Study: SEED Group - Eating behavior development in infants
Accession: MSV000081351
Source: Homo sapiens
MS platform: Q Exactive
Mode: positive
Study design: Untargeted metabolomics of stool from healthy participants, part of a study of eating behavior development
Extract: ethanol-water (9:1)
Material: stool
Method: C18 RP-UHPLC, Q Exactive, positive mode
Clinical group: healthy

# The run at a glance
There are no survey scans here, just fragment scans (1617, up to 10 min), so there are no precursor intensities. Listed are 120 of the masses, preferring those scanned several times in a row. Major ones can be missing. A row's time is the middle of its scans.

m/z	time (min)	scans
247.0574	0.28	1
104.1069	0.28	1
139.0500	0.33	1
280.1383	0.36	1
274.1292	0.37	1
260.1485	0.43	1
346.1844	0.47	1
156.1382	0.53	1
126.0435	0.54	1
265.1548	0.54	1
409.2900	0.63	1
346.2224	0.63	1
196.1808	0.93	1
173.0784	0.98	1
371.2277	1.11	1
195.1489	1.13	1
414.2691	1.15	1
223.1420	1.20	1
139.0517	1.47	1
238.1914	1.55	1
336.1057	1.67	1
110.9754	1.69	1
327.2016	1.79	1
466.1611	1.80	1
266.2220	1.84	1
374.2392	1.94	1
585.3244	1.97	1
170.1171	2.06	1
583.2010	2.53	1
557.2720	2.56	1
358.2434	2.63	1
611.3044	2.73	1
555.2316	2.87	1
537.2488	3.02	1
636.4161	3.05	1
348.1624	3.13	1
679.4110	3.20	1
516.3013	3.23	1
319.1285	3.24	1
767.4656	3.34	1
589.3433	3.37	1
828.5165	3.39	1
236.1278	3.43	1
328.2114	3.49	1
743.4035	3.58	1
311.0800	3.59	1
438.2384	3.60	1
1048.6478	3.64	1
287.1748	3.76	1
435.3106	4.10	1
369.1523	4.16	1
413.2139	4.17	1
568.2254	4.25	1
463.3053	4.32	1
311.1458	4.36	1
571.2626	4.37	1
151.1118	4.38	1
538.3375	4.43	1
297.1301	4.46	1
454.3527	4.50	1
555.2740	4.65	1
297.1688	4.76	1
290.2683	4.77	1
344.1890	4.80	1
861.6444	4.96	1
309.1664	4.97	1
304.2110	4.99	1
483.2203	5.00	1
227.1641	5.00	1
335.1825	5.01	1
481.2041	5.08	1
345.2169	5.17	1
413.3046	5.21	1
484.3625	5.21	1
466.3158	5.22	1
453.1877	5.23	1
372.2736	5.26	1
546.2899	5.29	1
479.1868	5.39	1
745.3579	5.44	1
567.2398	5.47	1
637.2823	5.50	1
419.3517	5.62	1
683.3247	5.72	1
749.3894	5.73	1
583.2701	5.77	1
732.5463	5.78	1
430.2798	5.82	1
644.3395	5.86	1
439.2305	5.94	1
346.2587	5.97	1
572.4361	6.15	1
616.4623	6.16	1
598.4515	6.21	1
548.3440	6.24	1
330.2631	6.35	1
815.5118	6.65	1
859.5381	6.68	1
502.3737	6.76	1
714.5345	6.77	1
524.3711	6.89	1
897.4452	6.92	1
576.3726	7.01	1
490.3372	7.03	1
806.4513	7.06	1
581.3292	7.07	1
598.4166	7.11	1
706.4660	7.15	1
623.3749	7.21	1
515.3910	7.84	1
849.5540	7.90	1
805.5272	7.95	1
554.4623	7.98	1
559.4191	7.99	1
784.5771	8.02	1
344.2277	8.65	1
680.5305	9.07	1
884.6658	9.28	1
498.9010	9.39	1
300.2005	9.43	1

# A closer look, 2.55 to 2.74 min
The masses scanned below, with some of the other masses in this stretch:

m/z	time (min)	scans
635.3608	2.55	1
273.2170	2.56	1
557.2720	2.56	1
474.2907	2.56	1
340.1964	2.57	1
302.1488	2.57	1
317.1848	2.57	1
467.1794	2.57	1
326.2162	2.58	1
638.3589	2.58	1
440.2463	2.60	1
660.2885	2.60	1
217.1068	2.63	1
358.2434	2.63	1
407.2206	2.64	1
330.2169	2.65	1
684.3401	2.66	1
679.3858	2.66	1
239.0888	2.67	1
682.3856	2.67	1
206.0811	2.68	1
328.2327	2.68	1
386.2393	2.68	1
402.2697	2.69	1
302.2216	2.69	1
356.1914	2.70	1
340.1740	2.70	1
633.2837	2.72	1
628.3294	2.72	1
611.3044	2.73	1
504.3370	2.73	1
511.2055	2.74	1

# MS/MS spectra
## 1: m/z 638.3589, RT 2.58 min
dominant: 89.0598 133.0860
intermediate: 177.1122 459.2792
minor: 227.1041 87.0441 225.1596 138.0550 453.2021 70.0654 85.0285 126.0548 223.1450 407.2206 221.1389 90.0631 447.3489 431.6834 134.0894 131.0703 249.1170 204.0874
Likely formula C26H52O16 ([M+NH4]+, ion C26H56NO16+). Confidence 0.95.
Peaks:
  459.2792 = C20H43O11+
  177.1122 = C8H17O4+
  89.0598 = C4H9O2+
  87.0441 = C4H7O2+
Possible structures for C26H52O16 [M+NH4]+ (probability):
  OCCOCCOCCOCCOCCOCCOCCOCCOCCOCCOC1OC(CO)C(O)C(O)C1O (in silico) (0.18)
  OCCOCCOCCOCCOCCOCCOCCOCCOCCOCCOCC1OC(O)C(O)C(O)C1O (0.04)
  none of these (0.78)

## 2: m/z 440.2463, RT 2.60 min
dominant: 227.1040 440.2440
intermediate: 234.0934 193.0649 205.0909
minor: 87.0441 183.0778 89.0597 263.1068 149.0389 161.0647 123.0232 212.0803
Best ion formula, uncertain: C17H39NNaO10+. This ion alone may not settle the call. Confidence 0.75.
Peaks:
  440.2440 = precursor
  87.0441 = C4H7O2+

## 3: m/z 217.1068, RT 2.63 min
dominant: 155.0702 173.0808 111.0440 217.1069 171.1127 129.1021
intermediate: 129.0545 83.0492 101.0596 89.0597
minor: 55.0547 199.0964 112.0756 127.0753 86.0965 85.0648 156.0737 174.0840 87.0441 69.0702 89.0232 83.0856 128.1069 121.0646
Ranked ion formulas (unconfirmed): C10H17O5+, score 0.78. If right, neutral C10H16O5, [M+H]+. Under C10H17O5+: fragments: 199.0964 C10H15O4+, 173.0808 C8H13O4+, 155.0702 C8H11O3+, 129.0545 C6H9O3+, 127.0753 C7H11O2+, 111.0440 C6H7O2+, 101.0596 C5H9O2+, 89.0597 C4H9O2+, 85.0648 C5H9O+, 83.0492 C5H7O+, 55.0547 C4H7+. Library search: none.

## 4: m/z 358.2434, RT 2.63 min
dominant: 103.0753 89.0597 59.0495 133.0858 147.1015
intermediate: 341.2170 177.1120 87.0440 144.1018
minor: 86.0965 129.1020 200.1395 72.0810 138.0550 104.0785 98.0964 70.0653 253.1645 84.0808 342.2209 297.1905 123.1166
Likely COCCOCCOCCOCCOCCOCCOCCO (C15H32O8, [M+NH4]+). Confidence 0.74. Class: Organooxygen compounds.
Peaks:
  341.2170 = C15H33O8+ loss of NH3
  177.1120 = C8H17O4+
  147.1015 = C7H15O3+ (*CCOCCOCCOC)
  103.0753 = C5H11O2+ (*CCOCCOC)
  89.0597 = C4H9O2+
  87.0440 = C4H7O2+
  59.0495 = C3H7O+
Possible structures for C15H32O8 [M+NH4]+ (probability):
  COCCOCCOCCOCCOCCOCCOCCO (0.74)
  none of these (0.26)

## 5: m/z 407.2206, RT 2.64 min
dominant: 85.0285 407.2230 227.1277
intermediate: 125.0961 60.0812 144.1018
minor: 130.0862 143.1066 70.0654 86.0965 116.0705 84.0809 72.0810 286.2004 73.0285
Likely formula C18H34N2O6S ([M+H]+, ion C18H35N2O6S+). Confidence 0.90.
Peaks:
  407.2230 = precursor
  227.1277 = C12H19O4+
  144.1018 = C7H14NO2+
  143.1066 = C8H15O2+
  130.0862 = C6H12NO2+
  125.0961 = C8H13O+
  86.0965 = C5H12N+
  85.0285 = C4H5O2+
  70.0654 = C4H8N+
  60.0812 = C3H10N+
Possible structures for C18H34N2O6S [M+H]+ (probability):
  CCCCCC(CC(=O)OC(CC(=O)[O-])C[N+](C)(C)C)SCC(N)C(=O)O (in silico) (0.19)
  none of these (0.81)

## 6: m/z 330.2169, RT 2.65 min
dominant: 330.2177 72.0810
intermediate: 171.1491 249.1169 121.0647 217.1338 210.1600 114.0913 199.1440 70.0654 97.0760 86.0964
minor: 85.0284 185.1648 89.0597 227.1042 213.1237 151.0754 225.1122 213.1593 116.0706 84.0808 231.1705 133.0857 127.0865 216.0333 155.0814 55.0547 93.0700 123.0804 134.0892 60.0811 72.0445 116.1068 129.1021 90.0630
By mass alone: 171.1491 C9H19N2O+, 121.0647 C8H9O+, 116.0706 C5H10NO2+, 114.0913 C6H12NO+, 97.0760 C5H9N2+, 89.0597 C4H9O2+, 86.0964 C5H12N+, 85.0284 C4H5O2+, 84.0808 C5H10N+, 72.0810 C4H10N+, 70.0654 C4H8N+. Commonly read as 86.0964 (leucine or isoleucine immonium), 85.0284 (the acylcarnitine marker), 70.0654 (proline immonium), though other structures fit. No confident formula. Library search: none.

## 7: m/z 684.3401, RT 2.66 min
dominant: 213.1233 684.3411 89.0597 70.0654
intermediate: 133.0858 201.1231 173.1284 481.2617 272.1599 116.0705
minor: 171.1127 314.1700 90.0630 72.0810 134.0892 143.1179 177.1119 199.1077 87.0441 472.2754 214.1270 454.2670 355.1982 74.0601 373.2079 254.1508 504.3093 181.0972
Likely formula C28H55NO16 ([M+Na]+, ion C28H55NNaO16+). Confidence 0.83. Class: Organooxygen compounds. This ion alone may not settle the call.
Peaks:
  684.3411 = precursor
  481.2617 = C20H42NaO11+
  472.2754 = C20H42NO11+
  177.1119 = C8H17O4+
  116.0705 = C5H10NO2+
  89.0597 = C4H9O2+
  87.0441 = C4H7O2+
  72.0810 = C4H10N+
  70.0654 = C4H8N+

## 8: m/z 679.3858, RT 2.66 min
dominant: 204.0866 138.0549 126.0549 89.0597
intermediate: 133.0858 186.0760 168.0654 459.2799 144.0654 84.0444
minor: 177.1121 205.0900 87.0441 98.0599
Elutes with scan 7, and together they fit one molecule, C28H55NO16, as [M+Na]+ there and [M+NH4]+ here. That would make the ion C28H59N2O16+.
Peaks:
  459.2799 = C20H43O11+
  204.0866 = C8H14NO5+
  186.0760 = C8H12NO4+
  177.1121 = C8H17O4+
  168.0654 = C8H10NO3+
  144.0654 = C6H10NO3+
  138.0549 = C7H8NO2+
  126.0549 = C6H8NO2+
  89.0597 = C4H9O2+
  84.0444 = C4H6NO+
Possible structures for C28H55NO16 [M+NH4]+ (probability):
  CC(=O)NC1C(OCCOCCOCCOCCOCCOCCOCCOCCOCCOCCO)OC(CO)C(O)C1O (in silico) (0.15)
  CC(=O)NCC1OC(OCCOCCOCCOCCOCCOCCOCCOCCOCCOCCO)C(O)C(O)C1O (in silico) (0.03)
  none of these (0.82)

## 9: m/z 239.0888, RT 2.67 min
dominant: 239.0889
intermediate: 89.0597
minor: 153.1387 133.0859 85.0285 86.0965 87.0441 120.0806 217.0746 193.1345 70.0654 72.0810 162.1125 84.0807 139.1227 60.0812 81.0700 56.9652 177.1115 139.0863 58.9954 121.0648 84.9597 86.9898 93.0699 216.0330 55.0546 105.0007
Best ion formula, uncertain: C10H16NaO5+. This ion alone may not settle the call. Confidence 0.84.
Peaks:
  239.0889 = precursor
  89.0597 = C4H9O2+
  87.0441 = C4H7O2+
  85.0285 = C4H5O2+
  81.0700 = C6H9+

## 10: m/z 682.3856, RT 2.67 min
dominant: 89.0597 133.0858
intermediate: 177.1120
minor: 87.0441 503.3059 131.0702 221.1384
Likely formula C28H56O17 ([M+NH4]+, ion C28H60NO17+). Confidence 0.94. Class: Organooxygen compounds.
Peaks:
  503.3059 = C22H47O12+
  177.1120 = C8H17O4+
  89.0597 = C4H9O2+
  87.0441 = C4H7O2+
Possible structures for C28H56O17 [M+NH4]+ (probability):
  OCCOCCOCCOCCOCCOCCOCCOCCOCCOCCOCCOC1OC(CO)C(O)C(O)C1O (in silico) (0.16)
  none of these (0.84)

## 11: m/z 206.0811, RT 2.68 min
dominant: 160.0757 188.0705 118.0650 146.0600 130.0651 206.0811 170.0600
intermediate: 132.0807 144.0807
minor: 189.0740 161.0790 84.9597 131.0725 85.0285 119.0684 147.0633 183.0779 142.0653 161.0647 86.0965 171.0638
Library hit: Indolelactic acid; C11H11NO3; [M+H]+; O=C(O)C(O)Cc1c[nH]c2ccccc12. A positional isomer or stereoisomer could give the same spectrum. (Indoles and derivatives).
Peaks:
  206.0811 = precursor
  188.0705 = C11H10NO2+ loss of H2O
  170.0600 = C11H8NO+ loss of 2 H2O
  160.0757 = C10H10NO+ loss of CH2O2
  146.0600 = C9H8NO+ loss of C2H4O2
  144.0807 = C10H10N+ loss of CH2O3
  142.0653 = C10H8N+ loss of CH2O2 + H2O
  132.0807 = C9H10N+ (*Cc1c[nH]c2ccccc12)
  130.0651 = C9H8N+ indolylmethyl (quinolinium)
  118.0650 = C8H8N+ (*c1c[nH]c2ccccc12)

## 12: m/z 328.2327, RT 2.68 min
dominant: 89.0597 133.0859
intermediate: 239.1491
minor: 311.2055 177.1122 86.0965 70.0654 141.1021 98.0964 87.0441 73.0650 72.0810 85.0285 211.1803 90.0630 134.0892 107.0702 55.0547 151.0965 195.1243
Likely formula C14H30O7 ([M+NH4]+, ion C14H34NO7+). Confidence 0.91. Class: Organooxygen compounds.
Peaks:
  311.2055 = C14H31O7+ loss of NH3
  239.1491 = C10H23O6+ loss of C4H11NO
  177.1122 = C8H17O4+
  89.0597 = C4H9O2+
  87.0441 = C4H7O2+
  85.0285 = C4H5O2+
  73.0650 = C4H9O+
Possible structures for C14H30O7 [M+NH4]+ (probability):
  CCOCCOCCOCCOCCOCCOCCO (0.48)
  CCC(O)COCCOCCOCCOCCOCCO (0.03)
  none of these (0.49)

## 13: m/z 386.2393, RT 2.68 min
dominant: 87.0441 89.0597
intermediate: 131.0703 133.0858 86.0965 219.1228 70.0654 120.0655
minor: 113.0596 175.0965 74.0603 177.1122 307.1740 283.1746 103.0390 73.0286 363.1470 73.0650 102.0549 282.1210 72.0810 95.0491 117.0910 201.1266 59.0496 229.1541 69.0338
Likely formula C16H32O9 ([M+NH4]+, ion C16H36NO9+). Confidence 0.94.
Peaks:
  307.1740 = C14H27O7+
  283.1746 = C12H27O7+
  177.1122 = C8H17O4+
  175.0965 = C8H15O4+
  131.0703 = C6H11O3+
  113.0596 = C6H9O2+
  103.0390 = C4H7O3+
  89.0597 = C4H9O2+
  87.0441 = C4H7O2+

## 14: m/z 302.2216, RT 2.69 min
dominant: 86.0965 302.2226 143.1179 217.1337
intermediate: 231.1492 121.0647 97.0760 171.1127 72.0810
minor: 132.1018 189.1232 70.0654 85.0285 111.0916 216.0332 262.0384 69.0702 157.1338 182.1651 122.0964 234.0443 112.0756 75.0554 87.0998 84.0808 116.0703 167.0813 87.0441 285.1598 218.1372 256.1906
By mass alone: 143.1179 C7H15N2O+, 121.0647 C8H9O+, 111.0916 C6H11N2+, 97.0760 C5H9N2+, 86.0965 C5H12N+, 85.0285 C4H5O2+, 72.0810 C4H10N+, 70.0654 C4H8N+. Commonly read as 86.0965 (leucine or isoleucine immonium), though other structures fit. Ranked ion formulas (unconfirmed): C18H28N3O+, score 0.15. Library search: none.

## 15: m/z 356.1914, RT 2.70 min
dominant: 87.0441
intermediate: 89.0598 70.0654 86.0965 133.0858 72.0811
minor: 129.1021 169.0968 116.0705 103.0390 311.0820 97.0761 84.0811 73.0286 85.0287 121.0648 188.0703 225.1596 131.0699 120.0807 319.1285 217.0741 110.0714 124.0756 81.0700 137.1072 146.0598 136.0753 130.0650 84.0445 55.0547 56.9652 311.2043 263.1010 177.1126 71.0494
Best ion formula, uncertain: C14H30NO9+. A better scan would help confirm this. Confidence 0.67.
Peaks:
  103.0390 = C4H7O3+
  89.0598 = C4H9O2+
  87.0441 = C4H7O2+
  85.0287 = C4H5O2+
  73.0286 = C3H5O2+
Possible structures for C14H26O9 [M+NH4]+ (probability):
  O=C(O)CCOCCOCCOCCOCCOCCC(=O)O (0.23)
  O=COCCOCCOCCOCCOCCOCCOC=O (in silico) (0.03)
  none of these (0.74)

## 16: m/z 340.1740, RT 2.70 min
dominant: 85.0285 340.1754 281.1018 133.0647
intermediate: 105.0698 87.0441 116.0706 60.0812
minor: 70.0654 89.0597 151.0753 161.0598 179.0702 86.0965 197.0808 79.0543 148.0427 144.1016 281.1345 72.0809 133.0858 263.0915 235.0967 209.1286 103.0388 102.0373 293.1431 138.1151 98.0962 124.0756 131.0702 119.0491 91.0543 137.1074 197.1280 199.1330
A weak lead: CAR 10:4;O2, C17H25NO6, [M+H]+. Confidence 0.51.
Peaks:
  340.1754 = precursor
  281.1018 = C14H17O6+ loss of C3H9N
  197.0808 = C10H13O4+
  179.0702 = C10H11O3+
  161.0598 = C10H9O2+
  151.0753 = C9H11O2+
  144.1016 = C7H14NO2+
  133.0647 = C9H9O+
  116.0706 = C5H10NO2+
  105.0698 = C8H9+
  89.0597 = C4H9O2+
  87.0441 = C4H7O2+
  86.0965 = C5H12N+
  85.0285 = C4H5O2+
  79.0543 = C6H7+
  72.0809 = C4H10N+
  70.0654 = C4H8N+
  60.0812 = C3H10N+

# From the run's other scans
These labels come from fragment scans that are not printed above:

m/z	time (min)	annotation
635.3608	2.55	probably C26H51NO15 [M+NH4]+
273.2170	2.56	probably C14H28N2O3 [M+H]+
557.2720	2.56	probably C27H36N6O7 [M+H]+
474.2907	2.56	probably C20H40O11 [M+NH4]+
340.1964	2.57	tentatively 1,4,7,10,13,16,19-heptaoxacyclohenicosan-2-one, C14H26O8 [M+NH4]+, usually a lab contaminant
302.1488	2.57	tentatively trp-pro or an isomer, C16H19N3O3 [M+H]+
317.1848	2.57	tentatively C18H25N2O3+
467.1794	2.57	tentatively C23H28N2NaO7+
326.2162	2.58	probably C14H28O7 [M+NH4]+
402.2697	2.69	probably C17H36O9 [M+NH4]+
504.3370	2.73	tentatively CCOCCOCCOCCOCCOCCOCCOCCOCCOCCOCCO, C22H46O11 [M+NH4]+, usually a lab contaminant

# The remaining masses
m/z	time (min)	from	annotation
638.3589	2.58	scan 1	probably C26H52O16 [M+NH4]+, in a PEG-type series, so probably a contaminant
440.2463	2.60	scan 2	tentatively C17H39NNaO10+
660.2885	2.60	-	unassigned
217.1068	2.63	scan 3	unassigned
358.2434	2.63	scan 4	likely COCCOCCOCCOCCOCCOCCOCCO, C15H32O8 [M+NH4]+, usually a lab contaminant
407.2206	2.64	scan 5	probably C18H34N2O6S [M+H]+
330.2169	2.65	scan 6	unassigned
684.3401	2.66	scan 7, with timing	probably [M+Na]+ of the molecule that gives 679.3858 (C28H55NO16)
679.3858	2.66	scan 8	probably C28H55NO16 [M+NH4]+
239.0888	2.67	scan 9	tentatively C10H16NaO5+
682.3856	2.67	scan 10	probably C28H56O17 [M+NH4]+, in a PEG-type series, so probably a contaminant
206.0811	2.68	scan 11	putatively Indolelactic acid, C11H11NO3 [M+H]+
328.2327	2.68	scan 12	probably C14H30O7 [M+NH4]+
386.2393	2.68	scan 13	probably C16H32O9 [M+NH4]+
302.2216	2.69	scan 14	unassigned
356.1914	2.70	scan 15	tentatively C14H30NO9+
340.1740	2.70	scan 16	tentatively CAR 10:4;O2, C17H25NO6 [M+H]+
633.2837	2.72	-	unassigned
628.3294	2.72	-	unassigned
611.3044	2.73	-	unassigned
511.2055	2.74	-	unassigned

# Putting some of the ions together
- At 2.66 min, 2 masses probably come from one molecule, C28H55NO16: 679.3858 [M+NH4]+ and 684.3401 [M+Na]+.